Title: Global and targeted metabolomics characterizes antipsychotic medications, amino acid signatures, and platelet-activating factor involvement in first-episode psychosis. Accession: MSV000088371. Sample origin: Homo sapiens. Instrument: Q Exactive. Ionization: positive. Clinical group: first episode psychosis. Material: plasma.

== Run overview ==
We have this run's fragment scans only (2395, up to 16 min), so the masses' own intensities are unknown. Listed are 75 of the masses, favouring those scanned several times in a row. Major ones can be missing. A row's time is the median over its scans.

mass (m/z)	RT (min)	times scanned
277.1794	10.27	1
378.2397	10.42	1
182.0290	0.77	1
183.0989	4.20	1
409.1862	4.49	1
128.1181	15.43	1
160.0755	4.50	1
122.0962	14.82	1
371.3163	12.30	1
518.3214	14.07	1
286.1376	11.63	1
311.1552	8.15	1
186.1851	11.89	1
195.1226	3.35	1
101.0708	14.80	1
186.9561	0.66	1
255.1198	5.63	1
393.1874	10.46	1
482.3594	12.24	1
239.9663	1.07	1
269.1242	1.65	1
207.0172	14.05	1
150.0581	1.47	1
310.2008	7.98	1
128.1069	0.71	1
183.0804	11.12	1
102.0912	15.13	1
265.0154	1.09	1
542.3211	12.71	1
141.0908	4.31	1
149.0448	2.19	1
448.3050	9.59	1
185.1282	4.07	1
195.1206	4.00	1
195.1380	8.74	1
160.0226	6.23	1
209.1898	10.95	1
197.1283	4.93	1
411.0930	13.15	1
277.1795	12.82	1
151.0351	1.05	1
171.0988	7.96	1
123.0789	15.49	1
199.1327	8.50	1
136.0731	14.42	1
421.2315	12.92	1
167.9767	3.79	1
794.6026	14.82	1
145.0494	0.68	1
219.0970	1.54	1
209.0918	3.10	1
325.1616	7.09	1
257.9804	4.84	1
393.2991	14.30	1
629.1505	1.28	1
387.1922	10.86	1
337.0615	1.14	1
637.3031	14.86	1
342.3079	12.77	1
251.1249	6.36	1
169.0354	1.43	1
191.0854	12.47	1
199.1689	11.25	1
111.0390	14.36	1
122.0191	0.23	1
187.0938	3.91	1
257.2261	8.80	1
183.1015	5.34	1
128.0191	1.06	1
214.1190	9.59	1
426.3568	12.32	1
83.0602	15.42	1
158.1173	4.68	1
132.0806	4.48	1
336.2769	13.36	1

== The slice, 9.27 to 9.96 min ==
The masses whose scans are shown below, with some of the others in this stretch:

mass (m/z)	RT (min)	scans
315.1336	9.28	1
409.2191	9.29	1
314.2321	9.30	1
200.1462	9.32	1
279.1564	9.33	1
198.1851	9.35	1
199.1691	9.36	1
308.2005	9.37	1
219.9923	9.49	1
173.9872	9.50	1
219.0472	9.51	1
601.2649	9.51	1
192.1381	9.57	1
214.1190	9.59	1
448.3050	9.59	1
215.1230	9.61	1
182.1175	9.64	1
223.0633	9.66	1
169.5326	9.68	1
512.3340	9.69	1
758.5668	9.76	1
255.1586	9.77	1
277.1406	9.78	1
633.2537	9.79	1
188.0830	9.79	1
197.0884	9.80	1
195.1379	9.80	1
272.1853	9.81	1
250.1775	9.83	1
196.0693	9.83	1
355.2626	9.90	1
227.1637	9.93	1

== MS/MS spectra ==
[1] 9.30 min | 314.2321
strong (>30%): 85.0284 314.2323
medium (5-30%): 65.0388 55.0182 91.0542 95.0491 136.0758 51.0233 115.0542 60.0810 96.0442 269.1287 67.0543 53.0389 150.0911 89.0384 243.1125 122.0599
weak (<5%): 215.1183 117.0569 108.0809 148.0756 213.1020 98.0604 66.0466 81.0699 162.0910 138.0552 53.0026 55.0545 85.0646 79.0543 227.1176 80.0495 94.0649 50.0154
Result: Fragments are those of a acylcarnitine. Mass fits CAR 10:1, C17H31NO4, as [M+H]+.
Annotated peaks: 314.2323 = C17H32NO4+ precursor; 150.0911 = C9H12NO+; 148.0756 = C9H10NO+; 136.0758 = C8H10NO+; 122.0599 = C7H8NO+; 115.0542 = C9H7+; 108.0809 = C7H10N+; 96.0442 = C5H6NO+; 95.0491 = C6H7O+; 91.0542 = C7H7+; 89.0384 = C7H5+; 85.0284 = C4H5O2+; 67.0543 = C5H7+; 65.0388 = C5H5+; 60.0810 = C3H10N+; 55.0182 = C3H3O+; 53.0389 = C4H5+; 51.0233 = C4H3+

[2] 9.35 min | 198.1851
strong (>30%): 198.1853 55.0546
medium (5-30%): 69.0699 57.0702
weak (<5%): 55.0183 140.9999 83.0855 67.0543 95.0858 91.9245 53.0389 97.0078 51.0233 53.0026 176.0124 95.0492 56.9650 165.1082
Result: Composition C12H24NO+; not identified further.
Annotated peaks: 198.1853 = C12H24NO+ precursor; 95.0858 = C7H11+; 95.0492 = C6H7O+; 83.0855 = C6H11+; 69.0699 = C5H9+; 67.0543 = C5H7+; 57.0702 = C4H9+; 55.0546 = C4H7+; 55.0183 = C3H3O+; 53.0389 = C4H5+; 53.0026 = C3HO+; 51.0233 = C4H3+

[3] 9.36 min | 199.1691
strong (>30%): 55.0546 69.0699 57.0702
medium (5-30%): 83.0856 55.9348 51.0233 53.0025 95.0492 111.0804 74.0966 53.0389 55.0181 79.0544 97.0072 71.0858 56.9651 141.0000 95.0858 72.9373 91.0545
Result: C12H23O2+; most likely C12H22O2 as [M+H]+. No structure assigned.
Chance of each structure for C12H22O2 [M+H]+: Citronellyloxyacetaldehyde, CC(C)=CCCC(C)CCOCC=O: 0.19; Citronellyl acetate, CC(=O)OCCC(C)CCC=C(C)C: 0.09; none of these: 0.72
Annotated peaks: 111.0804 = C7H11O+ (C5H12O lost); 95.0858 = C7H11+; 95.0492 = C6H7O+; 91.0545 = C7H7+; 83.0856 = C6H11+; 79.0544 = C6H7+; 71.0858 = C5H11+; 69.0699 = C5H9+; 57.0702 = C4H9+; 55.0546 = C4H7+; 55.0181 = C3H3O+; 53.0389 = C4H5+; 53.0025 = C3HO+; 51.0233 = C4H3+

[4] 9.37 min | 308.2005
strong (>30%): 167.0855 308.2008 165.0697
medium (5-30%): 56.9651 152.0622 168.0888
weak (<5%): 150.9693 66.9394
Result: Composition C21H26NO+; not identified further. Likely class: Benzene and substituted derivatives.
Annotated peaks: 308.2008 = C21H26NO+ precursor; 167.0855 = C13H11+; 165.0697 = C13H9+

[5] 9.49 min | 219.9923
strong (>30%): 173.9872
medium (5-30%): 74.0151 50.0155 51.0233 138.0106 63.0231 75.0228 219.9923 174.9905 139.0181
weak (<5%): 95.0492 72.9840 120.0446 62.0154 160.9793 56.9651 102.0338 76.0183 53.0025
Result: C8H8Cl2NO2+; most likely C8H7Cl2NO2 as [M+H]+. No structure assigned.
Chance of each structure for C8H7Cl2NO2 [M+H]+: 2-(2,6-dichloroanilino)acetic acid, O=C(O)CNc1c(Cl)cccc1Cl: 0.21; 2-(2,3-dichloroanilino)acetic acid, O=C(O)CNc1cccc(Cl)c1Cl: 0.10; none of these: 0.69
Annotated peaks: 219.9923 = C8H8Cl2NO2+ precursor; 173.9872 = C7H6Cl2N+ (CH2O2 lost); 138.0106 = C7H5ClN+ (CH3ClO2 lost); 120.0446 = C7H6NO+ (CH2Cl2O lost); 95.0492 = C6H7O+; 72.9840 = C3H2Cl+; 63.0231 = C5H3+; 51.0233 = C4H3+; 50.0155 = C4H2+•

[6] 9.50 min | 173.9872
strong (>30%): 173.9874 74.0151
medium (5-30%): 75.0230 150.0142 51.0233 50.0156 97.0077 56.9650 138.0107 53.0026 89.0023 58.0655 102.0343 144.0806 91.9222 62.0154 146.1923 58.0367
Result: Composition C7H6Cl2N+; not identified further. Possibly formed in the source.
Annotated peaks: 173.9874 = C7H6Cl2N+ precursor; 138.0107 = C7H5ClN+ (HCl lost); 51.0233 = C4H3+; 50.0156 = C4H2+•

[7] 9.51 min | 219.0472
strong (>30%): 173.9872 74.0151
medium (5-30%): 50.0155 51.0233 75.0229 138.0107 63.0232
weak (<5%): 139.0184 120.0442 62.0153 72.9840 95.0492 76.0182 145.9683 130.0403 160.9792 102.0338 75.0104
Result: Composition C12H11O2S+; not identified further. A better scan would help confirm this. Some main peaks are unassigned, so the spectrum may be mixed.

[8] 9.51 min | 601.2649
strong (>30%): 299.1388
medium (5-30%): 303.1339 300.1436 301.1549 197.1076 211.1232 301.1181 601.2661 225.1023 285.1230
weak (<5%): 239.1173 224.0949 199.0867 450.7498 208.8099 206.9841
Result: Composition C33H37N4O7+; not identified further. Likely class: Tetrapyrroles and derivatives.
Annotated peaks: 601.2661 = C33H37N4O7+ precursor; 303.1339 = C16H19N2O4+; 301.1549 = C17H21N2O3+; 301.1181 = C16H17N2O4+; 299.1388 = C17H19N2O3+; 285.1230 = C16H17N2O3+; 239.1173 = C15H15N2O+; 225.1023 = C14H13N2O+; 211.1232 = C14H15N2+; 197.1076 = C13H13N2+

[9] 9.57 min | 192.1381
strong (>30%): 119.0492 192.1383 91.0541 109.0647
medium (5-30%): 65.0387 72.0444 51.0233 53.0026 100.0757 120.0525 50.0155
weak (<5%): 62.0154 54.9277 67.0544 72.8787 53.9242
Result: Neutral formula C12H17NO ([M+H]+); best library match DEET, SMILES CCN(CC)C(=O)c1cccc(C)c1.
Annotated peaks: 192.1383 = C12H18NO+ precursor; 119.0492 = C8H7O+ (*C(=O)c1cccc(C)c1); 109.0647 = C7H9O+ (C5H9N lost); 100.0757 = C5H10NO+ (*C(=O)N(CC)CC); 91.0541 = C7H7+ (*c1cccc(C)c1); 72.0444 = C3H6NO+; 65.0387 = C5H5+

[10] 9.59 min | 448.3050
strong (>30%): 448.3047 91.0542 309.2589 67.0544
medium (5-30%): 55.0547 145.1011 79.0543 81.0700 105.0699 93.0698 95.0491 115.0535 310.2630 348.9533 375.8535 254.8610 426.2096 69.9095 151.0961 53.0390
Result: Composition C26H42NO5+; not identified further.
Annotated peaks: 448.3047 = C26H42NO5+ precursor; 309.2589 = C23H33+; 151.0961 = C6H15O4+; 145.1011 = C11H13+; 115.0535 = C9H7+; 105.0699 = C8H9+; 95.0491 = C6H7O+; 93.0698 = C7H9+; 91.0542 = C7H7+; 81.0700 = C6H9+; 79.0543 = C6H7+; 67.0544 = C5H7+; 55.0547 = C4H7+; 53.0390 = C4H5+

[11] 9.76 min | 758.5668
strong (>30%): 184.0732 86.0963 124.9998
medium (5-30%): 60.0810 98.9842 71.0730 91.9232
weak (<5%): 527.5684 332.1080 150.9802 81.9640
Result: PC 34:2, C42H80NO8P, [M+H]+; phosphatidylcholine by its class-specific fragments.
Annotated peaks: 184.0732 = C5H15NO4P+; 124.9998 = C2H6O4P+; 98.9842 = H4O4P+; 86.0963 = C5H12N+; 60.0810 = C3H10N+

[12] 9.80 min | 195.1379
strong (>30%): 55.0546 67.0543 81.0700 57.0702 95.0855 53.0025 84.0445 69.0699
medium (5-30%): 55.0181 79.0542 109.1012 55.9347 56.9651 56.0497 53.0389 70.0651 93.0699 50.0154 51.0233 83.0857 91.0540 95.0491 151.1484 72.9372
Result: Composition C12H19O2+; not identified further.
Annotated peaks: 151.1484 = C11H19+ (CO2 lost); 109.1012 = C8H13+ (C4H6O2 lost); 95.0855 = C7H11+; 95.0491 = C6H7O+; 93.0699 = C7H9+; 91.0540 = C7H7+; 83.0857 = C6H11+; 81.0700 = C6H9+; 79.0542 = C6H7+; 69.0699 = C5H9+; 67.0543 = C5H7+; 57.0702 = C4H9+; 55.0546 = C4H7+; 55.0181 = C3H3O+; 53.0389 = C4H5+; 53.0025 = C3HO+; 51.0233 = C4H3+

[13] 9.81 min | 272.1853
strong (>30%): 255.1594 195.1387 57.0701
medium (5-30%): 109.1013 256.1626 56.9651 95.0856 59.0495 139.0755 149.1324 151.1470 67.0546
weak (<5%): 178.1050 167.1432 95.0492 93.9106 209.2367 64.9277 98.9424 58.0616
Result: Composition C14H26NO4+; not identified further.
Annotated peaks: 255.1594 = C14H23O4+ (NH3 lost); 195.1387 = C12H19O2+ (C2H7NO2 lost); 167.1432 = C11H19O+; 149.1324 = C11H17+; 139.0755 = C8H11O2+; 109.1013 = C8H13+; 95.0856 = C7H11+; 95.0492 = C6H7O+; 67.0546 = C5H7+; 59.0495 = C3H7O+; 57.0701 = C4H9+

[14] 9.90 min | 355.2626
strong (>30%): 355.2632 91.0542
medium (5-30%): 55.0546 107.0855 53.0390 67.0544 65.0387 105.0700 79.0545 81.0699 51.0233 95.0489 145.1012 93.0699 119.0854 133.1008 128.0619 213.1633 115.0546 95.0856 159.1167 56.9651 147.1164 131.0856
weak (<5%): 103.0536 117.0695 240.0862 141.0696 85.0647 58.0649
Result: Composition C24H35O2+; not identified further.
Annotated peaks: 355.2632 = C24H35O2+ precursor; 213.1633 = C16H21+; 159.1167 = C12H15+; 147.1164 = C11H15+; 145.1012 = C11H13+; 141.0696 = C11H9+; 133.1008 = C10H13+; 131.0856 = C10H11+; 128.0619 = C10H8+•; 119.0854 = C9H11+; 117.0695 = C9H9+; 115.0546 = C9H7+; 107.0855 = C8H11+; 105.0700 = C8H9+; 103.0536 = C8H7+; 95.0856 = C7H11+; 95.0489 = C6H7O+; 93.0699 = C7H9+; 91.0542 = C7H7+; 85.0647 = C5H9O+; 81.0699 = C6H9+; 79.0545 = C6H7+; 67.0544 = C5H7+; 65.0387 = C5H5+; 55.0546 = C4H7+; 53.0390 = C4H5+; 51.0233 = C4H3+

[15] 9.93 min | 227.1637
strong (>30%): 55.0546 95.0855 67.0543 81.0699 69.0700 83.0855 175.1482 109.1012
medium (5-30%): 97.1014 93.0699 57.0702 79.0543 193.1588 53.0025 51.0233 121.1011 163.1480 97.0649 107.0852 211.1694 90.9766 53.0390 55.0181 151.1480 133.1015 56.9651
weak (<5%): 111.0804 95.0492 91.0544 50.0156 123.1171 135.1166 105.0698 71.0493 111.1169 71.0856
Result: Composition C13H23O3+; not identified further.
Annotated peaks: 163.1480 = C12H19+ (CH2O2 + H2O lost); 151.1480 = C11H19+ (C2H4O3 lost); 133.1015 = C10H13+; 121.1011 = C9H13+; 111.0804 = C7H11O+; 109.1012 = C8H13+; 107.0852 = C8H11+; 97.1014 = C7H13+; 97.0649 = C6H9O+; 95.0855 = C7H11+; 95.0492 = C6H7O+; 93.0699 = C7H9+; 83.0855 = C6H11+; 81.0699 = C6H9+; 79.0543 = C6H7+; 69.0700 = C5H9+; 67.0543 = C5H7+; 57.0702 = C4H9+; 55.0546 = C4H7+; 55.0181 = C3H3O+; 53.0390 = C4H5+; 53.0025 = C3HO+; 51.0233 = C4H3+

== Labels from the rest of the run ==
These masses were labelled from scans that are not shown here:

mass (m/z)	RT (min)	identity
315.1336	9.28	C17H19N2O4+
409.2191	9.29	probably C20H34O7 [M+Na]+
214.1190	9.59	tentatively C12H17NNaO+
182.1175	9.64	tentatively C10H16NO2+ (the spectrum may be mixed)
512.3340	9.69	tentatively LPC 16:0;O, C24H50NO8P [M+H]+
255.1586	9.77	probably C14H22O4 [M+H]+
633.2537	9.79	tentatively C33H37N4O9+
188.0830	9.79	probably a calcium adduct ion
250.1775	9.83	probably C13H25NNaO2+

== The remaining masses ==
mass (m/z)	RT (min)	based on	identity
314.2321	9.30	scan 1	CAR 10:1, C17H31NO4 [M+H]+
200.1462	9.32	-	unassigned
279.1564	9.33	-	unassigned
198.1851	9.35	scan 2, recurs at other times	C12H24NO+ (perhaps background, or a peak's tail)
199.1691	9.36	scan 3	probably C12H22O2 [M+H]+
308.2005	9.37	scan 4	C21H26NO+
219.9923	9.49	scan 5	probably C8H7Cl2NO2 [M+H]+
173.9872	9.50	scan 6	probably C7H6Cl2N+
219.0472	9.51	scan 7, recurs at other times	probably C12H11O2S+ (the spectrum may be mixed) (perhaps background, or a peak's tail)
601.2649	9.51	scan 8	C33H37N4O7+
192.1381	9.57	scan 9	putatively DEET, C12H17NO [M+H]+
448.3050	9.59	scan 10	C26H42NO5+
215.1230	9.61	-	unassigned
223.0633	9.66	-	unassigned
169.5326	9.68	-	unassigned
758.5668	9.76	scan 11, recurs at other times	PC 34:2, C42H80NO8P [M+H]+ (perhaps background, or a peak's tail)
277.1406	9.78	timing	probably [M+Na]+ of the molecule that gives 255.1586 (C14H22O4)
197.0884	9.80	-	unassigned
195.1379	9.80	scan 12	C12H19O2+
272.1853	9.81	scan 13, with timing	probably [M+NH4]+ of the molecule that gives 255.1586 (C14H22O4)
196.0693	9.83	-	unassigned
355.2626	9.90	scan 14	C24H35O2+
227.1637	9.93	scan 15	C13H23O3+

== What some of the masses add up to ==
- At 9.77 min, 3 masses probably come from one molecule, C14H22O4: 255.1586 [M+H]+, 277.1406 [M+Na]+ and 272.1853 [M+NH4]+.